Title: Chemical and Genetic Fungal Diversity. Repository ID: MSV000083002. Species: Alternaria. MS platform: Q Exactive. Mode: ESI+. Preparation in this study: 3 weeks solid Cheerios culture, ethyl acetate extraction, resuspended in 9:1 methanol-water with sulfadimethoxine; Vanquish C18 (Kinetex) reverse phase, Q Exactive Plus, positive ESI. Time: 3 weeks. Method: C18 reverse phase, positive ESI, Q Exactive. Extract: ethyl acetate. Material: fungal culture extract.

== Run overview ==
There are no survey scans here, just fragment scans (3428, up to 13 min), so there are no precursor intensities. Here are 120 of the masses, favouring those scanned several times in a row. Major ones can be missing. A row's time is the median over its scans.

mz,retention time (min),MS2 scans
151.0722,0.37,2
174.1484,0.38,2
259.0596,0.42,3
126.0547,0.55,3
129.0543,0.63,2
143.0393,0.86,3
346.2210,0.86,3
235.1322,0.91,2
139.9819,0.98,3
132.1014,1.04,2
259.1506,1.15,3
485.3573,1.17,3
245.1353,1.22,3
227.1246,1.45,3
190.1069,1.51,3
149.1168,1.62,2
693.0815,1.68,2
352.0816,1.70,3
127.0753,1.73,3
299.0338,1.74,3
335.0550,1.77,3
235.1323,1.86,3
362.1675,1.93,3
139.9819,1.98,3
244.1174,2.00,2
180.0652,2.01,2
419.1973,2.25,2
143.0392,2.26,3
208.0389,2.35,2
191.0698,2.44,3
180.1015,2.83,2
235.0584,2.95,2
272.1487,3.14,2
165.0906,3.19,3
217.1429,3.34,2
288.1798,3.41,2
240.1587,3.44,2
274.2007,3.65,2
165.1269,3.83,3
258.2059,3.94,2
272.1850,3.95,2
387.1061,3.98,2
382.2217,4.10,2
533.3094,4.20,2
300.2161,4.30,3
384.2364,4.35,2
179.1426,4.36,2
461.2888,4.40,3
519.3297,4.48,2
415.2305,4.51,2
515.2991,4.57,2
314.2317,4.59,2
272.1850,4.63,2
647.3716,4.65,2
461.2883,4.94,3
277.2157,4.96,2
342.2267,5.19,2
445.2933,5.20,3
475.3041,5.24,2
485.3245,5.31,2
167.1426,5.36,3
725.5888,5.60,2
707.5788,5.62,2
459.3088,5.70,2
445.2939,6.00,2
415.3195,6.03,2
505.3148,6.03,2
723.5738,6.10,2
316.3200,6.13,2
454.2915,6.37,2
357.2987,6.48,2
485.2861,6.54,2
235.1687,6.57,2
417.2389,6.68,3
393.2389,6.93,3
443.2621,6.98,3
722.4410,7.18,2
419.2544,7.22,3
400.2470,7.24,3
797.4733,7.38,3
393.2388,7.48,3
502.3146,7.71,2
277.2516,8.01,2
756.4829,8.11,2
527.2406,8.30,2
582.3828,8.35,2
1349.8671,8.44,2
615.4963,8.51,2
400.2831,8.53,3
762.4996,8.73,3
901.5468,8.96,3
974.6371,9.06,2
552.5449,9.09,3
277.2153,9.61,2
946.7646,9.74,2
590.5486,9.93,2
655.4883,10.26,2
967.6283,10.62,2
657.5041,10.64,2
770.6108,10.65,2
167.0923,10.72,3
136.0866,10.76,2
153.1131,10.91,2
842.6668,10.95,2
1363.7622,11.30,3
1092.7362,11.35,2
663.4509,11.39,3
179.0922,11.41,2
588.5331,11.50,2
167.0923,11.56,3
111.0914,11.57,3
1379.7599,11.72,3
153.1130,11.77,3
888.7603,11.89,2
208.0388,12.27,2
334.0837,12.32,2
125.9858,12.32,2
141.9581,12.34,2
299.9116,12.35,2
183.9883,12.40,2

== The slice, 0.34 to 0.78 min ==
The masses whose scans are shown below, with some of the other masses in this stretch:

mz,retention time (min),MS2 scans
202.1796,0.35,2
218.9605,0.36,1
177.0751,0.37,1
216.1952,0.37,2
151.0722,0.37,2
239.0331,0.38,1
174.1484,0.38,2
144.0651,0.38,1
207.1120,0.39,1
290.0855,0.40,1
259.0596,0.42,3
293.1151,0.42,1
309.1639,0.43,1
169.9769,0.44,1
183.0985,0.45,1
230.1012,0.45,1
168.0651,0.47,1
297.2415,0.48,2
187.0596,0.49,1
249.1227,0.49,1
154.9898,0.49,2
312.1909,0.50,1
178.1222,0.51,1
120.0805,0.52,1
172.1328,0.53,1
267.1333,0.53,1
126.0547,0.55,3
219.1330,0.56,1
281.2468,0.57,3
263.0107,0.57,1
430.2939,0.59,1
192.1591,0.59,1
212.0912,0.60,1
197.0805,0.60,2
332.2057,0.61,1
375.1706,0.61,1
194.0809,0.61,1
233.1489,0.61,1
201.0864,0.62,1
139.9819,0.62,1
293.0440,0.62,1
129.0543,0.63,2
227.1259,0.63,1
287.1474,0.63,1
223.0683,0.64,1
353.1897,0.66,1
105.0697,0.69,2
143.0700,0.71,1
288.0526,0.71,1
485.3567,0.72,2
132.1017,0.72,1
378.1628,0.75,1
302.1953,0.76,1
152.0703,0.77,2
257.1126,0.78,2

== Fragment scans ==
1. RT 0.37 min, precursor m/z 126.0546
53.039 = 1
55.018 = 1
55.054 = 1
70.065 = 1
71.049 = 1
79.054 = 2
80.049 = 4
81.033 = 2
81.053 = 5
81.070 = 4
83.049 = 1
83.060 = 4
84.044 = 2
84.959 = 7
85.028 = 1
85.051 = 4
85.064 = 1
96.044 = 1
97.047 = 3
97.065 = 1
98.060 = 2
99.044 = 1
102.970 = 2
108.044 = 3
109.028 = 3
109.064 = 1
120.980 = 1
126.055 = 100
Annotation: Likely formula C6H7NO2 ([M+H]+, ion C6H8NO2+).

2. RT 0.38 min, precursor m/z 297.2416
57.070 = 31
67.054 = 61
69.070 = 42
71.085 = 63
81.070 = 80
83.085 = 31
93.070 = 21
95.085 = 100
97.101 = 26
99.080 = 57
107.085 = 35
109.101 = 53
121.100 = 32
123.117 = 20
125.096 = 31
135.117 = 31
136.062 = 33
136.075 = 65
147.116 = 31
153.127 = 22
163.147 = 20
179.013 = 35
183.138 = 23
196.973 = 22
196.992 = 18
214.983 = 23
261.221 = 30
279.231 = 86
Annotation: Ion formula C18H33O3+; adduct and structure open. Estimated probability 1.00.
Peak assignments:
  57.070 = C4H9+
  67.054 = C5H7+
  69.070 = C5H9+
  71.085 = C5H11+
  81.070 = C6H9+
  83.085 = C6H11+
  93.070 = C7H9+
  95.085 = C7H11+
  97.101 = C7H13+
  99.080 = C6H11O+
  107.085 = C8H11+
  109.101 = C8H13+
  125.096 = C8H13O+
  135.117 = C10H15+
  147.116 = C11H15+
  153.127 = C10H17O+
  163.147 = C12H19+
  183.138 = C11H19O2+
  261.221 = C18H29O+ loss of 2 H2O
  279.231 = C18H31O2+ loss of H2O

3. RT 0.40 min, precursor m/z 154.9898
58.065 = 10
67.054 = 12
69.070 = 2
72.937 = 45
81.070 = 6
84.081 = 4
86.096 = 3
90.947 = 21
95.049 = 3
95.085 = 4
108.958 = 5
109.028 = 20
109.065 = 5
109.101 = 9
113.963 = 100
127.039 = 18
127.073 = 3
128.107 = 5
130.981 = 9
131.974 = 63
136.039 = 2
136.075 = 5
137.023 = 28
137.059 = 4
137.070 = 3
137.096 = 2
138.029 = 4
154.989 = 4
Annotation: Reads as iron adduct ion (FeC4H7N2O+). Estimated probability 0.93.

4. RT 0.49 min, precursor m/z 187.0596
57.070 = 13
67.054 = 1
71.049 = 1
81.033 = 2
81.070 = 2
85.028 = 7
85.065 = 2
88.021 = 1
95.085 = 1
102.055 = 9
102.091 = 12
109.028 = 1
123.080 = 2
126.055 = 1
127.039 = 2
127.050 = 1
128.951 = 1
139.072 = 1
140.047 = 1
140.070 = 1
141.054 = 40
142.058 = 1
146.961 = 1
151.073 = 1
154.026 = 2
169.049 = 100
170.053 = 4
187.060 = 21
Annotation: Likely formula C8H10O5 ([M+H]+, ion C8H11O5+). Estimated probability 0.99.
Peak assignments:
  57.070 = C4H9+
  85.028 = C4H5O2+
  141.054 = C7H9O3+ loss of CH2O2
  169.049 = C8H9O4+ loss of H2O
  187.060 = C8H11O5+ precursor

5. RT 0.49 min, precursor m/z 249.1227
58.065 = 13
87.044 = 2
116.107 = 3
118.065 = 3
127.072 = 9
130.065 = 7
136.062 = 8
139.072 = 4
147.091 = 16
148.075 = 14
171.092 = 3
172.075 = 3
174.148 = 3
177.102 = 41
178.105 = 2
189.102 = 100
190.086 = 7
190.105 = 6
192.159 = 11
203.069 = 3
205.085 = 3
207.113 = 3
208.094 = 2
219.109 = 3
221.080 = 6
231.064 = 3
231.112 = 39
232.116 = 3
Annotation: Ion formula C13H17N2O3+; adduct and structure open. Estimated probability 0.97.
Peak assignments:
  58.065 = C3H8N+
  130.065 = C9H8N+
  147.091 = C9H11N2+
  148.075 = C9H10NO+
  177.102 = C10H13N2O+ loss of C3H4O2
  189.102 = C11H13N2O+ loss of C2H4O2
  190.086 = C11H12NO2+ loss of C2H5NO
  231.112 = C13H15N2O2+ loss of H2O

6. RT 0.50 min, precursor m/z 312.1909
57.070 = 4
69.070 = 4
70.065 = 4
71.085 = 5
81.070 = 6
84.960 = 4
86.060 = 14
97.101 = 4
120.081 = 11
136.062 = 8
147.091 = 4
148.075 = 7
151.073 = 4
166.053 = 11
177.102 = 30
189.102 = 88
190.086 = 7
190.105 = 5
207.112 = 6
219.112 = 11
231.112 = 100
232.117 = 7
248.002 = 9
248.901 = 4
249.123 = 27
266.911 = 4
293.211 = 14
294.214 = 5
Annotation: Likely formula C15H22N2O4 ([M+NH4]+, ion C15H26N3O4+). Estimated probability 0.97. Likely class: Benzene and substituted derivatives.
Candidates for C15H22N2O4 [M+NH4]+, with the chance of each:
  CCOC(c1ccc(NC(C)=O)cc1)C(CO)NC(C)=O (in silico) 0.12
  something else 0.88
Peak assignments:
  71.085 = C5H11+
  81.070 = C6H9+
  86.060 = C4H8NO+
  120.081 = C8H10N+
  148.075 = C9H10NO+
  166.053 = C11H6N2+•
  177.102 = C10H13N2O+
  207.112 = C11H15N2O2+
  219.112 = C12H15N2O2+
  231.112 = C13H15N2O2+
  249.123 = C13H17N2O3+

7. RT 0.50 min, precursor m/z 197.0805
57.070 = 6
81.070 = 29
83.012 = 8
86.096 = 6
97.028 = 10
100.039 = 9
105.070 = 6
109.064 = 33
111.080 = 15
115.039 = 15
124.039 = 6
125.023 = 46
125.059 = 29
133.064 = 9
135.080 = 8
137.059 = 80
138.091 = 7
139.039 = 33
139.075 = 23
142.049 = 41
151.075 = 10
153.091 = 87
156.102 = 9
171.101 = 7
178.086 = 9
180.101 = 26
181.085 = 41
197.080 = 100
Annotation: Ion formula C10H13O4+; adduct and structure open. Estimated probability 0.99.
Peak assignments:
  57.070 = C4H9+
  81.070 = C6H9+
  83.012 = C4H3O2+
  97.028 = C5H5O2+
  105.070 = C8H9+ loss of C2H4O4
  109.064 = C7H9O+ loss of C3H4O3
  111.080 = C7H11O+ loss of C3H2O3
  115.039 = C5H7O3+ loss of C5H6O
  125.023 = C6H5O3+ loss of C4H8O
  125.059 = C7H9O2+ loss of C3H4O2
  133.064 = C9H9O+ loss of CH2O2 + H2O
  135.080 = C9H11O+ loss of CH2O3
  137.059 = C8H9O2+ loss of C2H4O2
  139.039 = C7H7O3+ loss of C3H6O
  139.075 = C8H11O2+ loss of C2H2O2
  151.075 = C9H11O2+ loss of CH2O2
  153.091 = C9H13O2+ loss of CO2
  197.080 = C10H13O4+ precursor

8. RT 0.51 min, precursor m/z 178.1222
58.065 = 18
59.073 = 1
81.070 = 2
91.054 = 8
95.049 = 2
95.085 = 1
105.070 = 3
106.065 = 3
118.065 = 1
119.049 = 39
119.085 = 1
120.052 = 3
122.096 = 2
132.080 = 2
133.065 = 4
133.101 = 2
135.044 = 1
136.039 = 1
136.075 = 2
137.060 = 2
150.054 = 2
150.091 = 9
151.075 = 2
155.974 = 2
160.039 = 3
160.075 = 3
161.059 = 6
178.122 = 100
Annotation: Ion formula C11H16NO+; adduct and structure open. Estimated probability 1.00.
Candidates for C11H16NO [M]+, with the chance of each:
  (2-formylphenyl)methyl-trimethylazanium, C[N+](C)(C)Cc1ccccc1C=O 0.16
  trimethyl(phenacyl)azanium, C[N+](C)(C)CC(=O)c1ccccc1 0.09
  (3-formylphenyl)methyl-trimethylazanium, C[N+](C)(C)Cc1cccc(C=O)c1 0.06
  something else 0.69
Peak assignments:
  58.065 = C3H8N+
  81.070 = C6H9+ loss of C5H7NO
  91.054 = C7H7+ loss of C4H9NO
  105.070 = C8H9+ loss of C3H7NO
  106.065 = C7H8N+ loss of C4H8O
  119.049 = C8H7O+ loss of C3H9N
  122.096 = C8H12N+ loss of C3H4O
  132.080 = C9H10N+ loss of C2H6O
  133.065 = C9H9O+ loss of C2H7N
  133.101 = C10H13+ loss of CH3NO
  136.075 = C8H10NO+ loss of C3H6
  150.091 = C9H12NO+ loss of C2H4
  178.122 = C11H16NO+ precursor

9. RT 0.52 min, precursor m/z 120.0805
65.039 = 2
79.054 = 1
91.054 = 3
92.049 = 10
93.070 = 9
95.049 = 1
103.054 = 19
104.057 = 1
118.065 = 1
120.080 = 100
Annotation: Ion formula C8H10N+; adduct and structure open. Estimated probability 1.00.
Peak assignments:
  65.039 = C5H5+ loss of C3H5N
  79.054 = C6H7+ loss of C2H3N
  91.054 = C7H7+ loss of CH3N
  92.049 = C6H6N+ loss of C2H4
  93.070 = C7H9+ loss of HCN
  103.054 = C8H7+ loss of NH3
  120.080 = C8H10N+ precursor

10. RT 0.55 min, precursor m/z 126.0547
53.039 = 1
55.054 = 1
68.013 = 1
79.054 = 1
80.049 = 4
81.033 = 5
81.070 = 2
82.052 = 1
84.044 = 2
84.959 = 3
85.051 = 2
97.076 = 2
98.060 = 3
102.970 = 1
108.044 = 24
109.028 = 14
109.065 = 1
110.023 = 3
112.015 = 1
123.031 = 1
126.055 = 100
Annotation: Ion formula C6H8NO2+; adduct and structure open. Estimated probability 0.99.
Peak assignments:
  80.049 = C5H6N+ loss of CH2O2
  81.033 = C5H5O+ loss of CH3NO
  84.044 = C4H6NO+ loss of C2H2O
  98.060 = C5H8NO+ loss of CO
  108.044 = C6H6NO+ loss of H2O
  109.028 = C6H5O2+ loss of NH3
  110.023 = C5H4NO2+ loss of CH4
  126.055 = C6H8NO2+ precursor

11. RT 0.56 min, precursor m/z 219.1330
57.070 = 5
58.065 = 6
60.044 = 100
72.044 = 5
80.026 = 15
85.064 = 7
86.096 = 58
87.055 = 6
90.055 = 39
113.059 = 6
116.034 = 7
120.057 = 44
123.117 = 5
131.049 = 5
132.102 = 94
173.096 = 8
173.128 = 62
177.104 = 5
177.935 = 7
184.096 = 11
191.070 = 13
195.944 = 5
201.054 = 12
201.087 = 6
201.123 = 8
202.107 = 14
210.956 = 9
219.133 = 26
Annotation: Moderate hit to Serylleucine, CC(C)CC(NC(=O)C(N)CO)C(=O)O; C9H18N2O4 as [M+H]+. The formula is firmer than the structure.
Peak assignments:
  60.044 = C2H6NO+
  86.096 = C5H12N+
  87.055 = C3H7N2O+
  90.055 = C3H8NO2+
  132.102 = C6H14NO2+ loss of C3H5NO2
  173.128 = C8H17N2O2+ loss of CH2O2
  184.096 = C9H14NO3+ loss of H2O + NH3
  201.123 = C9H17N2O3+ loss of H2O
  202.107 = C9H16NO4+ loss of NH3
  219.133 = C9H19N2O4+ precursor

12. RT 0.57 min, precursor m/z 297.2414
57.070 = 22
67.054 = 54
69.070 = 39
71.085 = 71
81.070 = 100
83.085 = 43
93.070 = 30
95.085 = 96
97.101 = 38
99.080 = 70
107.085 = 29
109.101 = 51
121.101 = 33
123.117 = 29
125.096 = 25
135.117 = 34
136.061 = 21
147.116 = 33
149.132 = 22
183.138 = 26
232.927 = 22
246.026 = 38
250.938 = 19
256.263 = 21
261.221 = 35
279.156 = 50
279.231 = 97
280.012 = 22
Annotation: Ion formula C18H33O3+; adduct and structure open. Estimated probability 1.00.
Peak assignments:
  57.070 = C4H9+
  67.054 = C5H7+
  69.070 = C5H9+
  71.085 = C5H11+
  81.070 = C6H9+
  83.085 = C6H11+
  93.070 = C7H9+
  95.085 = C7H11+
  97.101 = C7H13+
  99.080 = C6H11O+
  107.085 = C8H11+
  109.101 = C8H13+
  125.096 = C8H13O+
  135.117 = C10H15+
  147.116 = C11H15+
  149.132 = C11H17+
  183.138 = C11H19O2+
  261.221 = C18H29O+ loss of 2 H2O
  279.231 = C18H31O2+ loss of H2O

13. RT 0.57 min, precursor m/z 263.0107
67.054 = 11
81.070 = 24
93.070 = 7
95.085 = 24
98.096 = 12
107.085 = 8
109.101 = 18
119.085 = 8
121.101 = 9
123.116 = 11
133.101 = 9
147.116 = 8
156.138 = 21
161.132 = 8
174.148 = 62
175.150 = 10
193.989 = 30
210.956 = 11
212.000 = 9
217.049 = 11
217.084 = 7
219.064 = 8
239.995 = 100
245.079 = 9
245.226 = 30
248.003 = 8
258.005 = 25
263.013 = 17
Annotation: No confident formula. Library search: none.

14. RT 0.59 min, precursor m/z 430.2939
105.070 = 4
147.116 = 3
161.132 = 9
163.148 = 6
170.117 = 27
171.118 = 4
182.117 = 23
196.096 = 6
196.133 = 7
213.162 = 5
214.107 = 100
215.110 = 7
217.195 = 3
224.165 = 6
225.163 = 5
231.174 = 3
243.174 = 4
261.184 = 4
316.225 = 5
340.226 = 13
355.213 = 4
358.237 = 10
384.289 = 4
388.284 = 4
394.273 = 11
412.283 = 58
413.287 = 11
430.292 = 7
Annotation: C26H39NO4, [M+H]+, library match (level 2). SMILES CCC(C)c1c(O)c(C(=O)C2C3C(C)CC(C)CC3C=CC2C2(C)OC2C)c(O)n1C A positional isomer or stereoisomer could give the same spectrum.
Peak assignments:
  105.070 = C8H9+
  147.116 = C11H15+
  161.132 = C12H17+
  163.148 = C12H19+
  170.117 = C9H16NO2+
  182.117 = C10H16NO2+
  196.096 = C10H14NO3+
  196.133 = C11H18NO2+
  213.162 = C16H21+
  214.107 = C10H16NO4+
  217.195 = C16H25+
  224.165 = C13H22NO2+
  225.163 = C17H21+
  231.174 = C16H23O+
  243.174 = C17H23O+
  261.184 = C17H25O2+
  340.226 = C22H30NO2+ loss of C4H10O2
  358.237 = C22H32NO3+ loss of C4H8O
  384.289 = C25H38NO2+ loss of CH2O2
  388.284 = C24H38NO3+ loss of C2H2O
  394.273 = C26H36NO2+ loss of 2 H2O
  412.283 = C26H38NO3+ loss of H2O
  430.292 = C26H40NO4+ precursor

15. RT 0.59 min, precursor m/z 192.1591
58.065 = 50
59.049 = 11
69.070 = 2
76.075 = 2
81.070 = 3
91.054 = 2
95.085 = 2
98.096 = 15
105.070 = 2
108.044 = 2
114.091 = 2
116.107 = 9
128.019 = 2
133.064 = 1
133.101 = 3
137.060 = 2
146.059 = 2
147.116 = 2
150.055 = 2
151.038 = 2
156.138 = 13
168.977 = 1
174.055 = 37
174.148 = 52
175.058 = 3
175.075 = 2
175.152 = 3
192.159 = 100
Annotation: Tentatively Triisopropanolamine, CC(O)CN(CC(C)O)CC(C)O or a related isomer (C9H21NO3, [M+H]+). Estimated probability 0.61.
Candidates for C9H21NO3 [M+H]+, with the chance of each:
  Triisopropanolamine, CC(O)CN(CC(C)O)CC(C)O 0.48
  1-[2-hydroxypropan-2-yl(1-hydroxypropyl)amino]propan-1-ol, CCC(O)N(C(O)CC)C(C)(C)O 0.05
  something else 0.47
Peak assignments:
  58.065 = C3H8N+
  59.049 = C3H7O+
  81.070 = C6H9+
  98.096 = C6H12N+
  116.107 = C6H14NO+ loss of C3H8O2
  156.138 = C9H18NO+ loss of 2 H2O
  174.148 = C9H20NO2+ loss of H2O
  192.159 = C9H22NO3+ precursor

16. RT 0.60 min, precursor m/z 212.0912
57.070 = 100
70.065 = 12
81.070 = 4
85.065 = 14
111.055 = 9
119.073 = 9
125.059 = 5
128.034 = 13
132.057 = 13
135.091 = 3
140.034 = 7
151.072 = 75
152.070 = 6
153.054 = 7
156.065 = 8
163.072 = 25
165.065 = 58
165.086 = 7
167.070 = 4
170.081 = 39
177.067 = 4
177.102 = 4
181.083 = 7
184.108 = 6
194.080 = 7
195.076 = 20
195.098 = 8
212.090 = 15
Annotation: Ion formula probably C10H14NO4+. Estimated probability 0.81.
Peak assignments:
  57.070 = C4H9+
  70.065 = C4H8N+
  81.070 = C6H9+
  85.065 = C5H9O+
  125.059 = C7H9O2+ loss of C3H5NO2
  128.034 = C5H6NO3+ loss of C5H8O
  132.057 = C9H8O+•
  140.034 = C6H6NO3+ loss of C4H8O
  152.070 = C8H10NO2+ loss of C2H4O2
  153.054 = C8H9O3+ loss of C2H5NO
  156.065 = C7H10NO3+ loss of C3H4O
  170.081 = C8H12NO3+ loss of C2H2O
  194.080 = C10H12NO3+ loss of H2O
  212.090 = C10H14NO4+ precursor

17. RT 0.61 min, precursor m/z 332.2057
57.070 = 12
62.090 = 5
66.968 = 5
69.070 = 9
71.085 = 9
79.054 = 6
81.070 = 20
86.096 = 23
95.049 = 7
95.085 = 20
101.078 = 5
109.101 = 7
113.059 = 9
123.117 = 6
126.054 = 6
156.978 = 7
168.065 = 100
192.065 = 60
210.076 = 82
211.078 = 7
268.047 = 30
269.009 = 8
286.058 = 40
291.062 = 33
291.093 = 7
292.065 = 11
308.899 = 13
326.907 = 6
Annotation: Ion formula probably C16H30NO6+. A better scan would help confirm this.

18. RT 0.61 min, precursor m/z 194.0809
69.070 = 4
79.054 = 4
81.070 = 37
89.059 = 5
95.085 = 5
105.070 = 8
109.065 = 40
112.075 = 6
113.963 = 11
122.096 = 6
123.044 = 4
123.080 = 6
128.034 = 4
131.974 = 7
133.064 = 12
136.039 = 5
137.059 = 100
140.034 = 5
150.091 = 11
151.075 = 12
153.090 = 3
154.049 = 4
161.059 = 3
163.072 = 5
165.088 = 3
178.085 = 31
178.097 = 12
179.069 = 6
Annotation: Ion formula C10H12NO3+; adduct and structure open. Estimated probability 0.96.
Peak assignments:
  69.070 = C5H9+
  79.054 = C6H7+
  81.070 = C6H9+
  89.059 = C4H9O2+
  95.085 = C7H11+ loss of C3HNO3
  105.070 = C8H9+ loss of C2H3NO3
  109.065 = C7H9O+ loss of C3H3NO2
  112.075 = C6H10NO+ loss of C4H2O2
  122.096 = C8H12N+ loss of C2O3
  123.080 = C8H11O+ loss of C2HNO2
  133.064 = C9H9O+ loss of CH3NO2
  136.039 = C7H6NO2+ loss of C3H6O
  137.059 = C8H9O2+ loss of C2H3NO
  140.034 = C6H6NO3+ loss of C4H6
  150.091 = C9H12NO+ loss of CO2
  151.075 = C9H11O2+ loss of HNCO
  154.049 = C7H8NO3+ loss of C3H4

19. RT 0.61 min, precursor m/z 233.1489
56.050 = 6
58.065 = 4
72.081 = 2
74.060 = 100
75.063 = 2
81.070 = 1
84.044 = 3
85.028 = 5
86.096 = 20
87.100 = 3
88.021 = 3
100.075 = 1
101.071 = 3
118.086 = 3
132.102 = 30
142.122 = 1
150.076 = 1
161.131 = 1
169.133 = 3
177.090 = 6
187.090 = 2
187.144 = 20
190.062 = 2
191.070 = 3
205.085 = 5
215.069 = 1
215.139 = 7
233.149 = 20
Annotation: Likely formula C10H20N2O4 ([M+H]+, ion C10H21N2O4+). Estimated probability 0.97. Likely class: Carboxylic acids and derivatives.
Peak assignments:
  56.050 = C3H6N+
  74.060 = C3H8NO+
  85.028 = C4H5O2+
  86.096 = C5H12N+
  132.102 = C6H14NO2+
  187.144 = C9H19N2O2+ loss of CH2O2
  215.139 = C10H19N2O3+ loss of H2O
  233.149 = C10H21N2O4+ precursor

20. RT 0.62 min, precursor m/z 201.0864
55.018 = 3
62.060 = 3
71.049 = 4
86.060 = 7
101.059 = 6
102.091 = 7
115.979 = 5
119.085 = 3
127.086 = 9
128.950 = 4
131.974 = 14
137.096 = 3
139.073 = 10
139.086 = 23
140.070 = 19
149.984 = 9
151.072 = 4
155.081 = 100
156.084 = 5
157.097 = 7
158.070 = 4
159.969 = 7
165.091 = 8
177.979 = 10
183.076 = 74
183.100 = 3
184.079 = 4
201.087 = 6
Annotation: Likely formula C8H12N2O4 ([M+H]+, ion C8H13N2O4+). Estimated probability 0.76.
Peak assignments:
  86.060 = C4H8NO+
  101.059 = C5H9O2+
  102.091 = C5H12NO+ loss of C3HNO3
  127.086 = C6H11N2O+ loss of C2H2O3
  139.086 = C7H11N2O+ loss of CH2O3
  140.070 = C7H10NO2+ loss of CH3NO2
  155.081 = C7H11N2O2+ loss of CH2O2
  157.097 = C7H13N2O2+ loss of CO2
  183.076 = C8H11N2O3+ loss of H2O
  201.087 = C8H13N2O4+ precursor

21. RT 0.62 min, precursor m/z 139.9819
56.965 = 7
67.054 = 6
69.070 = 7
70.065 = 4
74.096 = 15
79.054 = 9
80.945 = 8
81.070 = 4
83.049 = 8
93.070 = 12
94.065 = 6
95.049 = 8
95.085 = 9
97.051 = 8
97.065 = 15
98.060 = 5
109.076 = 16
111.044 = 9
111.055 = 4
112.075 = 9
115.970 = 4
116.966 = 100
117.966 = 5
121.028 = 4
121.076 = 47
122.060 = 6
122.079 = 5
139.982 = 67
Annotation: No confident formula. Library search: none.

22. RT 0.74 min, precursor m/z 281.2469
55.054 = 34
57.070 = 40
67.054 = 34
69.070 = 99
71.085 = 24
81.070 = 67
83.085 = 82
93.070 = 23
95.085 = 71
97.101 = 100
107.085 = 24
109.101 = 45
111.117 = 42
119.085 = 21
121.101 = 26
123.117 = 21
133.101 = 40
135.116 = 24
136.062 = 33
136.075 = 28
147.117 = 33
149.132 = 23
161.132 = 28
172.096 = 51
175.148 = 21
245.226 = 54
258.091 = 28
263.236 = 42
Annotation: Ion formula C18H33O2+; adduct and structure open. Estimated probability 1.00. Likely class: Fatty Acyls.
Peak assignments:
  55.054 = C4H7+
  57.070 = C4H9+
  67.054 = C5H7+
  69.070 = C5H9+
  71.085 = C5H11+
  81.070 = C6H9+
  83.085 = C6H11+
  93.070 = C7H9+
  95.085 = C7H11+
  97.101 = C7H13+
  107.085 = C8H11+
  109.101 = C8H13+
  111.117 = C8H15+
  119.085 = C9H11+
  133.101 = C10H13+
  135.116 = C10H15+
  147.117 = C11H15+
  149.132 = C11H17+
  245.226 = C18H29+ loss of 2 H2O
  263.236 = C18H31O+ loss of H2O

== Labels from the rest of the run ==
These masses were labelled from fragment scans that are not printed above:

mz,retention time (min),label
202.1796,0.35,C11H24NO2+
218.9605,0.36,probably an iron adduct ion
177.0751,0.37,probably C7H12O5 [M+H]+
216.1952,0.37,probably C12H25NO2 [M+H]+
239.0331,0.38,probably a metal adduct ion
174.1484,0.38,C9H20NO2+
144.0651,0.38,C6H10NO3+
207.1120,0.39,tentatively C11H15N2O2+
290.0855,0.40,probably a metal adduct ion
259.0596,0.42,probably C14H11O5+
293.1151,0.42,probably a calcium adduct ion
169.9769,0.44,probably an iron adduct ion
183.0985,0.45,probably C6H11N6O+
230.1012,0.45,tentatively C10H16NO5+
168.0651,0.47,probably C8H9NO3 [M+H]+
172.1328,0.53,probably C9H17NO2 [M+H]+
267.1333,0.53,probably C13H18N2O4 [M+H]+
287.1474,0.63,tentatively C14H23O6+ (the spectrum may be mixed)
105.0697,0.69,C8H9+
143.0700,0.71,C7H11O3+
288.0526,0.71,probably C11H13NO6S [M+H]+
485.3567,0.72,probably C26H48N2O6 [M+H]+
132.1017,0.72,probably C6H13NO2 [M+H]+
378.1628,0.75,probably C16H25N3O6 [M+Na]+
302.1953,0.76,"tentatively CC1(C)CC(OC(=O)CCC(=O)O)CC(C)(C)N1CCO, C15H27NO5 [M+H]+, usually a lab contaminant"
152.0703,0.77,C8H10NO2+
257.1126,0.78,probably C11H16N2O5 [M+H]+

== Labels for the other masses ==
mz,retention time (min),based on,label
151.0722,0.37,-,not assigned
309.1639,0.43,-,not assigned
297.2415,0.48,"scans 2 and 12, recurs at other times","C18H33O3+ (perhaps background, or a peak's tail)"
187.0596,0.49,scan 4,probably C8H10O5 [M+H]+
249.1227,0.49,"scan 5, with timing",probably [M+H-H2O]+ of the molecule that gives 267.1333 (C13H18N2O4)
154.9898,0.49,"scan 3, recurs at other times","probably an iron adduct ion (perhaps background, or a peak's tail)"
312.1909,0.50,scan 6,probably C15H22N2O4 [M+NH4]+
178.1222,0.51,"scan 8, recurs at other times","C11H16NO+ (perhaps background, or a peak's tail)"
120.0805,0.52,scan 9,C8H10N+
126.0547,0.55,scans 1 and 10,probably C6H7NO2 [M+H]+
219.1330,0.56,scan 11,"tentatively Serylleucine or an isomer, C9H18N2O4 [M+H]+"
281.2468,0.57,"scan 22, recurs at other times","C18H33O2+ (perhaps background, or a peak's tail)"
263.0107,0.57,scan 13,not assigned
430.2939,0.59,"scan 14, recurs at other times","putatively CCC(C)c1c(O)c(C(=O)C2C3C(C)CC(C)CC3C=CC2C2(C)OC2C)c(O)n1C, C26H39NO4 [M+H]+ (perhaps background, or a peak's tail)"
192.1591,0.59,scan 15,"tentatively Triisopropanolamine or an isomer, C9H21NO3 [M+H]+, usually a lab contaminant"
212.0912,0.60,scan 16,tentatively C10H14NO4+
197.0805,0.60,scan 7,C10H13O4+
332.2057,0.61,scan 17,tentatively C16H30NO6+
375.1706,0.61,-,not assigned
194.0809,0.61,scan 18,C10H12NO3+
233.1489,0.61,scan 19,probably C10H20N2O4 [M+H]+
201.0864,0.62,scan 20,probably C8H12N2O4 [M+H]+
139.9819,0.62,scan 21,not assigned
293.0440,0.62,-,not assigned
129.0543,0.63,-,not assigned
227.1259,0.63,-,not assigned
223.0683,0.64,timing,probably [M+Na]+ of the molecule that gives 201.0864 (C8H12N2O4)
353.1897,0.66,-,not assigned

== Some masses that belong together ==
- At 0.53 min, 2 masses probably come from one molecule, C13H18N2O4: 267.1333 [M+H]+ and 249.1227 [M+H-H2O]+.
- At 0.62 min, 2 masses probably come from one molecule, C8H12N2O4: 201.0864 [M+H]+ and 223.0683 [M+Na]+.